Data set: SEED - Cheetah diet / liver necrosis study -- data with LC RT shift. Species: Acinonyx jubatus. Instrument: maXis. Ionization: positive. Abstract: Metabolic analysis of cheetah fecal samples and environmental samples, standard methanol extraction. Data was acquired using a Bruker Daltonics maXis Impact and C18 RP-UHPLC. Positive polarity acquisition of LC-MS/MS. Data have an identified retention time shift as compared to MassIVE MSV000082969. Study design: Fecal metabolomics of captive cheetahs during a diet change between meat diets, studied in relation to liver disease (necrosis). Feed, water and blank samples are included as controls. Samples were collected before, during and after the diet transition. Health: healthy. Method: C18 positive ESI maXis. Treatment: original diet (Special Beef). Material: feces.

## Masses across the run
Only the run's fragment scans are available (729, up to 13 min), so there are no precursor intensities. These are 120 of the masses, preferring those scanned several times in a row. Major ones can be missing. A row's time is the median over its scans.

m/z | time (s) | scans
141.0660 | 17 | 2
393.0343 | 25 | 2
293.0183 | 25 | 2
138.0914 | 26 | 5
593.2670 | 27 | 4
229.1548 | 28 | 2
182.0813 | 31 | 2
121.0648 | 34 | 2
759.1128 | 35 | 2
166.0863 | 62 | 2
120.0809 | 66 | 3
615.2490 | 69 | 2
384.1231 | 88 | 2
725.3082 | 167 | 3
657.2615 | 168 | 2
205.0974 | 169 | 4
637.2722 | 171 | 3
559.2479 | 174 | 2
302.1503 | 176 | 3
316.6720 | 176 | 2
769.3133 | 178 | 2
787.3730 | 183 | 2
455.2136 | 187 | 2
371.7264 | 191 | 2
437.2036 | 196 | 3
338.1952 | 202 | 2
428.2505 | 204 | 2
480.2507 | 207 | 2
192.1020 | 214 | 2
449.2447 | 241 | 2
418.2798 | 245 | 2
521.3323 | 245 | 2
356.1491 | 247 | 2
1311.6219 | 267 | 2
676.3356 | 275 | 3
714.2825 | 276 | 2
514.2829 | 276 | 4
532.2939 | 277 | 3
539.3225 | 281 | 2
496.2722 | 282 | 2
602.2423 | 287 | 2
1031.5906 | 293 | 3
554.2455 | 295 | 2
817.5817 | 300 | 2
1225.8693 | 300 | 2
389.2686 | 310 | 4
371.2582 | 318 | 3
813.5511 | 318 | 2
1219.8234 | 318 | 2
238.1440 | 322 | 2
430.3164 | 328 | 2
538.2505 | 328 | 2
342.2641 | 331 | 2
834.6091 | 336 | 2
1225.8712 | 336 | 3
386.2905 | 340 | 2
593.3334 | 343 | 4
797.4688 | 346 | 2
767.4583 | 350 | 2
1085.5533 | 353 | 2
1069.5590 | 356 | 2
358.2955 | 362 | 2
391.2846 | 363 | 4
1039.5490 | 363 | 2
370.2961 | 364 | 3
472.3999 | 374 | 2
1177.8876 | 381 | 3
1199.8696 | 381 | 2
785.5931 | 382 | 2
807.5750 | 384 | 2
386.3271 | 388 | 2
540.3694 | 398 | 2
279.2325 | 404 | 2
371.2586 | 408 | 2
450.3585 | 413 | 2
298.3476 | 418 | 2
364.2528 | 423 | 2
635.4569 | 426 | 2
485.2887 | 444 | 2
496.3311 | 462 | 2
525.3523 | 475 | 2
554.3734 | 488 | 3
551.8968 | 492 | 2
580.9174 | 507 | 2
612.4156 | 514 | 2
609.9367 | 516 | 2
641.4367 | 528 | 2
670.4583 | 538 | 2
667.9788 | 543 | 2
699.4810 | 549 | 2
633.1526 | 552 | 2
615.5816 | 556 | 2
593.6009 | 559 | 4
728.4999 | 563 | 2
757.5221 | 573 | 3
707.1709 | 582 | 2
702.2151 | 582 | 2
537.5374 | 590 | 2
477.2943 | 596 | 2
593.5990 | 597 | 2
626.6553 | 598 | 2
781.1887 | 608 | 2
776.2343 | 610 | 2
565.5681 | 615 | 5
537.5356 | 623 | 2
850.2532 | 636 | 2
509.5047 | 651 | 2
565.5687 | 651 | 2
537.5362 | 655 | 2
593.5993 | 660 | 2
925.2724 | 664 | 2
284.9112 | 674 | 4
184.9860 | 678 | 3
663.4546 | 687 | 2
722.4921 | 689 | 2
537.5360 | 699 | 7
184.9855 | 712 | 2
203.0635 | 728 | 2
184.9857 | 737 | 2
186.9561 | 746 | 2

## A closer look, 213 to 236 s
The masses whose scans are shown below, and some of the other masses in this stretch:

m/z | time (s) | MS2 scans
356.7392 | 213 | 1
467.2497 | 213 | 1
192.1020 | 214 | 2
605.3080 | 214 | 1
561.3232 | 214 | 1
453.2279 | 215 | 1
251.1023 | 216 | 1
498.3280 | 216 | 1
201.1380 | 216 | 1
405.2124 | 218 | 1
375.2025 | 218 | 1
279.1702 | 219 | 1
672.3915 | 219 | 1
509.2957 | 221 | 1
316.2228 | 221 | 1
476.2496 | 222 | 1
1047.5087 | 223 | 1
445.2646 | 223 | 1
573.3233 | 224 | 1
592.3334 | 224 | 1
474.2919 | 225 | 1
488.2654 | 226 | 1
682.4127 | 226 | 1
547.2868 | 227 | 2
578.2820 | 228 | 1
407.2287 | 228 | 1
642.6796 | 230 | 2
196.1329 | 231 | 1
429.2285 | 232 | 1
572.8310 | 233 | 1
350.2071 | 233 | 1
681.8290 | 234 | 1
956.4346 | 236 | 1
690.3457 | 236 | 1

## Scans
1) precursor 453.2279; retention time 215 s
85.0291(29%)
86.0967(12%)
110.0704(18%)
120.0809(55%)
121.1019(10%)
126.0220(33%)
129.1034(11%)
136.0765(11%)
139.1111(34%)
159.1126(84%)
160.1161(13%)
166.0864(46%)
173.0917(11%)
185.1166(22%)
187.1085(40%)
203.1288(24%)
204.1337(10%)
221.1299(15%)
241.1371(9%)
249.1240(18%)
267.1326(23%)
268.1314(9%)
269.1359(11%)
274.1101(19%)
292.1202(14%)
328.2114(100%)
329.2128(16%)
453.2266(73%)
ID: Likely formula C19H36N2O8S ([M+H]+, ion C19H37N2O8S+). A better scan would help confirm this.
Annotated peaks: m/z 85.0291 C4H5O2+; m/z 86.0967 C5H12N+; m/z 120.0809 C8H10N+; m/z 121.1019 C9H13+; m/z 126.0220 C2H8NO3S+; m/z 136.0765 C8H10NO+; m/z 139.1111 C9H15O+; m/z 159.1126 C7H15N2O2+; m/z 166.0864 C9H12NO2+; m/z 173.0917 C7H13N2O3+; m/z 185.1166 C10H17O3+; m/z 187.1085 C8H15N2O3+; m/z 203.1288 C10H19O4+; m/z 241.1371 C12H21N2OS+; m/z 249.1240 C13H17N2O3+; m/z 269.1359 C9H21N2O7+; m/z 274.1101 C12H20NO4S+; m/z 292.1202 C12H22NO5S+; m/z 328.2114 C17H30NO5+; m/z 453.2266 C19H37N2O8S+ (precursor)
Candidates for C19H36N2O8S [M+H]+, with the chance of each: C[N+](C)(C)CC(CC(=O)[O-])OC(=O)CCCCCCCCC(=O)NCCS(=O)(=O)O (in silico) 0.15; not listed 0.85

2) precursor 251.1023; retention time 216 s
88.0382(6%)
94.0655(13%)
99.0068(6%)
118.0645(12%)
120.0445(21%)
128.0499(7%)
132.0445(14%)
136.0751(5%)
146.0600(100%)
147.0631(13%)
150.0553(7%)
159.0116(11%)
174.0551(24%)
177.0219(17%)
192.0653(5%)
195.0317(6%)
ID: Likely 2-acetamido-4-(2-aminophenyl)-4-oxobutanoic acid, CC(=O)NC(CC(=O)c1ccccc1N)C(=O)O (C12H14N2O4, [M+H]+).
Annotated peaks: m/z 94.0655 C6H8N+ (piece *c1ccccc1N); m/z 99.0068 C4H3O3+; m/z 118.0645 C8H8N+; m/z 120.0445 C7H6NO+ (piece *C(=O)c1ccccc1N); m/z 128.0499 C9H6N+; m/z 132.0445 C8H6NO+; m/z 136.0751 C8H10NO+ (piece *CC(=O)c1ccccc1N); m/z 146.0600 C9H8NO+; m/z 150.0553 C8H8NO2+; m/z 174.0551 C10H8NO2+; m/z 192.0653 C10H10NO3+ (piece *C(CC(=O)c1ccccc1N)C(=O)O)
Candidates for C12H14N2O4 [M+H]+, with the chance of each: 2-acetamido-4-(2-aminophenyl)-4-oxobutanoic acid, CC(=O)NC(CC(=O)c1ccccc1N)C(=O)O 0.84; not listed 0.16

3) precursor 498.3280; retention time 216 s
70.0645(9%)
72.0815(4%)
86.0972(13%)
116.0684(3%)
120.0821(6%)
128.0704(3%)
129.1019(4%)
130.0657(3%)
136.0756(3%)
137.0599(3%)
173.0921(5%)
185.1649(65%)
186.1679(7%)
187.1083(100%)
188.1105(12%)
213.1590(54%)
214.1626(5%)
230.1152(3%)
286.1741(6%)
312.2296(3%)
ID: Likely formula C24H43N5O6 ([M+H]+, ion C24H44N5O6+). Class: Polypeptides.
Annotated peaks: m/z 70.0645 C4H8N+; m/z 72.0815 C4H10N+; m/z 86.0972 C5H12N+; m/z 173.0921 C7H13N2O3+; m/z 185.1649 C10H21N2O+; m/z 187.1083 C8H15N2O3+; m/z 213.1590 C11H21N2O2+

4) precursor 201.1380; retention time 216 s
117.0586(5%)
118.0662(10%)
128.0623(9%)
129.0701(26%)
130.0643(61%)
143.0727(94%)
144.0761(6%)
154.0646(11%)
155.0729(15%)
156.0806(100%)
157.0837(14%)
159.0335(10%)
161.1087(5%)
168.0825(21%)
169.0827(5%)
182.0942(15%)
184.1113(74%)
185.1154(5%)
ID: Likely formula C13H16N2 ([M+H]+, ion C13H17N2+).
Annotated peaks: m/z 118.0662 C8H8N+; m/z 129.0701 C10H9+; m/z 130.0643 C9H8N+; m/z 143.0727 C10H9N+•; m/z 155.0729 C11H9N+•; m/z 156.0806 C11H10N+; m/z 184.1113 C13H14N+

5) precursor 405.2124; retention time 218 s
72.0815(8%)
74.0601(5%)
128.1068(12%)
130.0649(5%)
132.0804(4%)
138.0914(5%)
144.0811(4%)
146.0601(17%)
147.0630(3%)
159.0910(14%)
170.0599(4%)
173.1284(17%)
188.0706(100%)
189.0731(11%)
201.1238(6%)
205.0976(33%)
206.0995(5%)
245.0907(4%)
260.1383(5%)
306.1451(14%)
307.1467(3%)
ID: Likely CC(C)C(N)C(=O)NC(C(=O)NC(Cc1c[nH]c2ccccc12)C(=O)O)C(C)O or a close isomer (C20H28N4O5, [M+H]+).
Annotated peaks: m/z 72.0815 C4H10N+; m/z 74.0601 C3H8NO+; m/z 128.1068 C7H14NO+; m/z 130.0649 C9H8N+; m/z 138.0914 C8H12NO+; m/z 146.0601 C9H8NO+; m/z 159.0910 C10H11N2+; m/z 173.1284 C8H17N2O2+; m/z 188.0706 C11H10NO2+; m/z 201.1238 C9H17N2O3+; m/z 205.0976 C11H13N2O2+; m/z 260.1383 C14H18N3O2+; m/z 306.1451 C15H20N3O4+

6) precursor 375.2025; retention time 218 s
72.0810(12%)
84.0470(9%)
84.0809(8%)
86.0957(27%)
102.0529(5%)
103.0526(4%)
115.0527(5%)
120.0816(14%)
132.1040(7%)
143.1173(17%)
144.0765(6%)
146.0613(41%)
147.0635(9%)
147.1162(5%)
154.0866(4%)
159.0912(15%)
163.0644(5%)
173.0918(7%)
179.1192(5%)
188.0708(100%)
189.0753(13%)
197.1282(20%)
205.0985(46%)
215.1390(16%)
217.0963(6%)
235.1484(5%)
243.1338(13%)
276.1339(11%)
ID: Likely formula C19H26N4O4 ([M+H]+, ion C19H27N4O4+).
Annotated peaks: m/z 72.0810 C4H10N+; m/z 84.0809 C5H10N+; m/z 86.0957 C5H12N+; m/z 120.0816 C8H10N+; m/z 143.1173 C7H15N2O+; m/z 144.0765 C5H10N3O2+; m/z 147.1162 C11H15+; m/z 154.0866 C8H12NO2+; m/z 159.0912 C10H11N2+; m/z 173.0918 C7H13N2O3+; m/z 188.0708 C11H10NO2+; m/z 197.1282 C10H17N2O2+; m/z 215.1390 C10H19N2O3+; m/z 217.0963 C12H13N2O2+; m/z 243.1338 C11H19N2O4+; m/z 276.1339 C14H18N3O3+
Candidates for C19H26N4O4 [M+H]+, with the chance of each: CC(C)CC(NC(=O)CN)C(=O)NC(Cc1c[nH]c2ccccc12)C(=O)O 0.07; CCC(C)C(NC(=O)CN)C(=O)NC(Cc1c[nH]c2ccccc12)C(=O)O 0.04; not listed 0.89

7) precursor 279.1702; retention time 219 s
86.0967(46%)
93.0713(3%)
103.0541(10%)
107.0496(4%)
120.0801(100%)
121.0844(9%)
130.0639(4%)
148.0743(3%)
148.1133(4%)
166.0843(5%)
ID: Tentatively 2-[[(2S)-2-amino-3-phenylpropanoyl]amino]hexanoic acid, CCCCC(NC(=O)C(N)Cc1ccccc1)C(=O)O or a related isomer (C15H22N2O3, [M+H]+). Class: Carboxylic acids and derivatives. A better scan would help confirm this.
Annotated peaks: m/z 86.0967 C5H12N+; m/z 103.0541 C8H7+; m/z 120.0801 C8H10N+

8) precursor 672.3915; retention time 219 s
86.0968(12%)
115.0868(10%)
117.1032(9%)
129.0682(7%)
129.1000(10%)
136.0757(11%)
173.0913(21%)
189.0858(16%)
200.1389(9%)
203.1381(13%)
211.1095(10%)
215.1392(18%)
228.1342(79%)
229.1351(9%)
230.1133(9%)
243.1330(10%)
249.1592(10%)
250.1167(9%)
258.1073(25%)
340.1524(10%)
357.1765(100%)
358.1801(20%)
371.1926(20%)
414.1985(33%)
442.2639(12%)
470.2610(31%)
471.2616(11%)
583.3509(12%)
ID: By mass alone: 173.0913 C7H13N2O3+, 115.0868 C5H11N2O+, 86.0968 C5H12N+.

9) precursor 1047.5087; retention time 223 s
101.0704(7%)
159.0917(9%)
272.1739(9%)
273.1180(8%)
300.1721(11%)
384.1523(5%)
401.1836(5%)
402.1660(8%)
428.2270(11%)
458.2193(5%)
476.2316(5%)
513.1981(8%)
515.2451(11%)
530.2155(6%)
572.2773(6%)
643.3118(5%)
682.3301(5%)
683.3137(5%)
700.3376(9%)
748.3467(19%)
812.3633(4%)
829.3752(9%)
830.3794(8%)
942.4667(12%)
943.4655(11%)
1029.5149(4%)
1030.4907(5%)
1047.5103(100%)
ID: Best ion formula, uncertain: C58H67N10O9+.
Annotated peaks: m/z 101.0704 C4H9N2O+; m/z 159.0917 C10H11N2+; m/z 942.4667 C55H60N9O6+; m/z 943.4655 C54H59N10O6+; m/z 1047.5103 C58H67N10O9+ (precursor)
Candidates for C58H66N10O9 [M+H]+, with the chance of each: Pasireotide, NCCCCC1NC(=O)C(Cc2c[nH]c3ccccc23)NC(=O)C(c2ccccc2)NC(=O)C2CC(OC(=O)NCCN)CN2C(=O)C(Cc2ccccc2)NC(=O)C(Cc2ccc(OCc3ccccc3)cc2)NC1=O 0.28; not listed 0.72

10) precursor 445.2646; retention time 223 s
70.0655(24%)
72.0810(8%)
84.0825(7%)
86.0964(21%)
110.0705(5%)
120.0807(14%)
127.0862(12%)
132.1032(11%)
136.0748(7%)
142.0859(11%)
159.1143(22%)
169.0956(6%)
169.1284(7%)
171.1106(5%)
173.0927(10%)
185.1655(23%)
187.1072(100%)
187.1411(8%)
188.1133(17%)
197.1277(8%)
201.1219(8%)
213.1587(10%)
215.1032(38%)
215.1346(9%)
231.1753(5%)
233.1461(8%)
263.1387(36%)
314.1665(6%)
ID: By mass alone: 120.0807 C8H10N+, 110.0705 C5H8N3+, 86.0964 C5H12N+, 72.0810 C4H10N+, 70.0655 C4H8N+.

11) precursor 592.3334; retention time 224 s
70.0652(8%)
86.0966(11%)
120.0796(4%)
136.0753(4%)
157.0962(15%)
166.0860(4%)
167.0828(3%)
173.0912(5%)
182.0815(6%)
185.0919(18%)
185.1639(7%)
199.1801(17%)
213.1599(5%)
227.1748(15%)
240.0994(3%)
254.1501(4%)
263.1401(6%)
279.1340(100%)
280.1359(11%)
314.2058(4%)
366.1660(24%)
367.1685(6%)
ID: Likely formula C29H45N5O8 ([M+H]+, ion C29H46N5O8+). Class: Polypeptides.
Annotated peaks: m/z 70.0652 C4H8N+; m/z 86.0966 C5H12N+; m/z 136.0753 C8H10NO+; m/z 166.0860 C9H12NO2+; m/z 182.0815 C9H12NO3+; m/z 185.0919 C8H13N2O3+; m/z 199.1801 C11H23N2O+; m/z 213.1599 C11H21N2O2+; m/z 227.1748 C12H23N2O2+; m/z 254.1501 C12H20N3O3+; m/z 263.1401 C14H19N2O3+; m/z 279.1340 C14H19N2O4+; m/z 366.1660 C17H24N3O6+
Candidates for C29H45N5O8 [M+H]+, with the chance of each: CCC(C)C(N)C(=O)NC(C(=O)NC(CO)C(=O)N1CCCC1C(=O)NC(Cc1ccc(O)cc1)C(=O)O)C(C)CC (in silico) 0.05; CC(C)CC(N)C(=O)NC(CC(C)C)C(=O)NC(CO)C(=O)N1CCCC1C(=O)NC(Cc1ccc(O)cc1)C(=O)O (in silico) 0.04; CCC(C)C(NC(=O)C(N)CC(C)C)C(=O)NC(CO)C(=O)N1CCCC1C(=O)NC(Cc1ccc(O)cc1)C(=O)O (in silico) 0.03; not listed 0.88

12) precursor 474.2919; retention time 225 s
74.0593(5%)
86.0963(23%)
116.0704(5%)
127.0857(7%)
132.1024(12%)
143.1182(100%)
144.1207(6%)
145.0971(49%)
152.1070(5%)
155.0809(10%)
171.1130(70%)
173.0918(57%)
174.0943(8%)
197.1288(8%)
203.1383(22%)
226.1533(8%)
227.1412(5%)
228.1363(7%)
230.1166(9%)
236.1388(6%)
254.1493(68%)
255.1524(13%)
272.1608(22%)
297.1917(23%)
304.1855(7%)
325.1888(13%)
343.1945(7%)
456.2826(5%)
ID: Likely formula C21H39N5O7 ([M+H]+, ion C21H40N5O7+).
Annotated peaks: m/z 74.0593 C3H8NO+; m/z 86.0963 C5H12N+; m/z 116.0704 C5H10NO2+; m/z 132.1024 C6H14NO2+; m/z 143.1182 C7H15N2O+; m/z 145.0971 C6H13N2O2+; m/z 152.1070 C9H14NO+; m/z 155.0809 C7H11N2O2+; m/z 171.1130 C8H15N2O2+; m/z 173.0918 C7H13N2O3+; m/z 197.1288 C10H17N2O2+; m/z 203.1383 C9H19N2O3+; m/z 236.1388 C12H18N3O2+; m/z 254.1493 C12H20N3O3+; m/z 272.1608 C12H22N3O4+; m/z 304.1855 C13H26N3O5+; m/z 456.2826 C21H38N5O6+

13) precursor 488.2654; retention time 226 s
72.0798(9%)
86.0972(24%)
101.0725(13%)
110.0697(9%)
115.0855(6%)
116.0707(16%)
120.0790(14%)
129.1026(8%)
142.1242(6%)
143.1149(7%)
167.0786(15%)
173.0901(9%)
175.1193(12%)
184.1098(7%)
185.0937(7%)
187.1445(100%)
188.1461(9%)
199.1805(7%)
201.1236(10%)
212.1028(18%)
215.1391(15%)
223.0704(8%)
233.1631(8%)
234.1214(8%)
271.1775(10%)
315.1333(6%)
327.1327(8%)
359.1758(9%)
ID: By mass alone: 129.1026 C6H13N2O+, 116.0707 C5H10NO2+, 86.0972 C5H12N+.

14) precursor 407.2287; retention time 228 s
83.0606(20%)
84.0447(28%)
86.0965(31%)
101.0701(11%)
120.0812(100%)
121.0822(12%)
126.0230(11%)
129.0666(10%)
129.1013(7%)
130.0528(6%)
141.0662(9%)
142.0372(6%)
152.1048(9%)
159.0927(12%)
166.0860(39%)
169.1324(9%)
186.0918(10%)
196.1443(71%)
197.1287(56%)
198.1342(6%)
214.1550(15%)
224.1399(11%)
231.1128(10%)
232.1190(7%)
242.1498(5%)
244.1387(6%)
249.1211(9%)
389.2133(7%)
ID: Tentatively Gln-Leu-Phe, CC(C)CC(NC(=O)C(N)CCC(N)=O)C(=O)NC(Cc1ccccc1)C(=O)O or a related isomer (C20H30N4O5, [M+H]+).
Annotated peaks: m/z 83.0606 C4H7N2+; m/z 84.0447 C4H6NO+; m/z 86.0965 C5H12N+; m/z 101.0701 C4H9N2O+; m/z 120.0812 C8H10N+; m/z 129.0666 C5H9N2O2+; m/z 129.1013 C6H13N2O+; m/z 141.0662 C6H9N2O2+; m/z 159.0927 C10H11N2+; m/z 166.0860 C9H12NO2+; m/z 186.0918 C12H12NO+; m/z 196.1443 C10H18N3O+; m/z 197.1287 C10H17N2O2+; m/z 214.1550 C10H20N3O2+; m/z 224.1399 C11H18N3O2+; m/z 231.1128 C13H15N2O2+; m/z 232.1190 C10H18NO5+; m/z 242.1498 C11H20N3O3+
Candidates for C20H30N4O5 [M+H]+, with the chance of each: Gln-Leu-Phe, CC(C)CC(NC(=O)C(N)CCC(N)=O)C(=O)NC(Cc1ccccc1)C(=O)O 0.23; Gln-Ile-Phe, CCC(C)C(NC(=O)C(N)CCC(N)=O)C(=O)NC(Cc1ccccc1)C(=O)O 0.11; not listed 0.66

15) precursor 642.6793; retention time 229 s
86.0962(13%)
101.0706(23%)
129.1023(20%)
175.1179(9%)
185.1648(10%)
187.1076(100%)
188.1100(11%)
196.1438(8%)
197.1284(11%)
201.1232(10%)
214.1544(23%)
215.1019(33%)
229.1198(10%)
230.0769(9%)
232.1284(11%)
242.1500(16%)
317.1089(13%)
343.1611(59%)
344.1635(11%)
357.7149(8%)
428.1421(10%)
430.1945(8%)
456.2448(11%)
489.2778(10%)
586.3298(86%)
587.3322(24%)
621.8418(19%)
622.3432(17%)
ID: By mass alone: 101.0706 C4H9N2O+, 86.0962 C5H12N+.

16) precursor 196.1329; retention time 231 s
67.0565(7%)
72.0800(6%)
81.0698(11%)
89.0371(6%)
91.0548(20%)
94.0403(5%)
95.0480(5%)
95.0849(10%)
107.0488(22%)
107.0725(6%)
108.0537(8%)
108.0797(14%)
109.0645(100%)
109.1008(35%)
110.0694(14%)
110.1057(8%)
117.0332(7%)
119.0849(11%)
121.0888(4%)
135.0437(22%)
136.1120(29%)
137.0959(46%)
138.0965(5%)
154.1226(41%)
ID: Composition C11H18NO2+; not identified further.
Annotated peaks: m/z 72.0800 C4H10N+; m/z 81.0698 C6H9+; m/z 91.0548 C7H7+; m/z 95.0849 C7H11+; m/z 107.0488 C7H7O+; m/z 109.0645 C7H9O+; m/z 109.1008 C8H13+; m/z 119.0849 C9H11+; m/z 136.1120 C9H14N+; m/z 137.0959 C9H13O+; m/z 154.1226 C9H16NO+

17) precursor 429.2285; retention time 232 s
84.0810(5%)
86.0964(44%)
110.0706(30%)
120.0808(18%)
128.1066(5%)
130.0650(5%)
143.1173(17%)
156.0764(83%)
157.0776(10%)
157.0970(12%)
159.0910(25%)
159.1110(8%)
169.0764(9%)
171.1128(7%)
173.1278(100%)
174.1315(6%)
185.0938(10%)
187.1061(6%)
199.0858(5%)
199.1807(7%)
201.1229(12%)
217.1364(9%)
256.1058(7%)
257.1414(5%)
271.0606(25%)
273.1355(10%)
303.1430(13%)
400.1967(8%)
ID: By mass alone: 159.0910 C10H11N2+, 156.0764 C6H10N3O2+, 130.0650 C9H8N+, 120.0808 C8H10N+, 110.0706 C5H8N3+, 86.0964 C5H12N+.

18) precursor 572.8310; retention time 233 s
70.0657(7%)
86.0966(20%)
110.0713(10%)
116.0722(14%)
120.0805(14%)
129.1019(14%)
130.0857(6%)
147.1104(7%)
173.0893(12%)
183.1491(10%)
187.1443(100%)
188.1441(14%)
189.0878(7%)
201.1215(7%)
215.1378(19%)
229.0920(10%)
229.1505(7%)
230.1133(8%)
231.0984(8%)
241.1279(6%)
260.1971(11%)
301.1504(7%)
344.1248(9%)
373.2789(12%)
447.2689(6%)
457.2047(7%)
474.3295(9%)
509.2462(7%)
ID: By mass alone: 120.0805 C8H10N+, 110.0713 C5H8N3+, 86.0966 C5H12N+, 70.0657 C4H8N+.

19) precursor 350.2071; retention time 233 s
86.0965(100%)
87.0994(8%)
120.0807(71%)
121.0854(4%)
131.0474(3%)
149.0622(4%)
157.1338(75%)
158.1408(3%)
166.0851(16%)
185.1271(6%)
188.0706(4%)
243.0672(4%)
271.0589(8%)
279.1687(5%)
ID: Likely Ile-Ala-Phe, CCC(C)C(N)C(=O)NC(C)C(=O)NC(Cc1ccccc1)C(=O)O or a close isomer (C18H27N3O4, [M+H]+).
Annotated peaks: m/z 86.0965 C5H12N+; m/z 120.0807 C8H10N+; m/z 157.1338 C8H17N2O+; m/z 188.0706 C11H10NO2+

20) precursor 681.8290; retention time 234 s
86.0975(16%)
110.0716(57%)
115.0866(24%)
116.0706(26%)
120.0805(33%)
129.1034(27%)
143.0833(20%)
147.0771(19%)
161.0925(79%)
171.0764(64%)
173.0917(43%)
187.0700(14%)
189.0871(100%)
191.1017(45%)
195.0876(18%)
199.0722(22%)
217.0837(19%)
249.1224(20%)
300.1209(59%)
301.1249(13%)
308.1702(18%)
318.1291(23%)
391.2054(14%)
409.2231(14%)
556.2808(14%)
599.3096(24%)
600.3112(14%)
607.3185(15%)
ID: By mass alone: 173.0917 C7H13N2O3+, 171.0764 C7H11N2O3+, 120.0805 C8H10N+, 116.0706 C5H10NO2+, 115.0866 C5H11N2O+.

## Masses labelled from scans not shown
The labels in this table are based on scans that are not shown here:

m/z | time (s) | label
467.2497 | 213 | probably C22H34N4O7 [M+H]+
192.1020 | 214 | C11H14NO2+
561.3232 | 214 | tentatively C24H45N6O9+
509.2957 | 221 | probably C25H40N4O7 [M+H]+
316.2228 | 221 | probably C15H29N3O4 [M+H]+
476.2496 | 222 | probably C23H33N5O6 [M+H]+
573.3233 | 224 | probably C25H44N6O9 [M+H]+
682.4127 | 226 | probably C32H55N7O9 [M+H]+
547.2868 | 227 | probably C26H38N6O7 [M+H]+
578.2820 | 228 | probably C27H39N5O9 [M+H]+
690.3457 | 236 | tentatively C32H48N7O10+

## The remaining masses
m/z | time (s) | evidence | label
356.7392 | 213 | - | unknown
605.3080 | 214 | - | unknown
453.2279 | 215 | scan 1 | probably C19H36N2O8S [M+H]+
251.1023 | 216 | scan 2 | likely 2-acetamido-4-(2-aminophenyl)-4-oxobutanoic acid, C12H14N2O4 [M+H]+
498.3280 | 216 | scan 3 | probably C24H43N5O6 [M+H]+
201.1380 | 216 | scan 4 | probably C13H16N2 [M+H]+
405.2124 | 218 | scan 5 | likely CC(C)C(N)C(=O)NC(C(=O)NC(Cc1c[nH]c2ccccc12)C(=O)O)C(C)O or an isomer, C20H28N4O5 [M+H]+
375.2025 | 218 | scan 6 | probably C19H26N4O4 [M+H]+
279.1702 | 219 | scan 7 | tentatively 2-[[(2S)-2-amino-3-phenylpropanoyl]amino]hexanoic acid or an isomer, C15H22N2O3 [M+H]+
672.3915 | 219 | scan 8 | unknown
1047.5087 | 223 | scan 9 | tentatively C58H67N10O9+
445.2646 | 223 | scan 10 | unknown
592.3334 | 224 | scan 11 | probably C29H45N5O8 [M+H]+
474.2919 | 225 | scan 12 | probably C21H39N5O7 [M+H]+
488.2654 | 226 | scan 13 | unknown
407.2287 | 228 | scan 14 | tentatively Gln-Leu-Phe or an isomer, C20H30N4O5 [M+H]+
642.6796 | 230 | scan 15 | unknown
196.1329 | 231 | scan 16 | C11H18NO2+
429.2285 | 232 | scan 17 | unknown
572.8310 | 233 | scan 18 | unknown
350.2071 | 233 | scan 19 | likely Ile-Ala-Phe or an isomer, C18H27N3O4 [M+H]+
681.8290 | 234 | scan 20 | unknown
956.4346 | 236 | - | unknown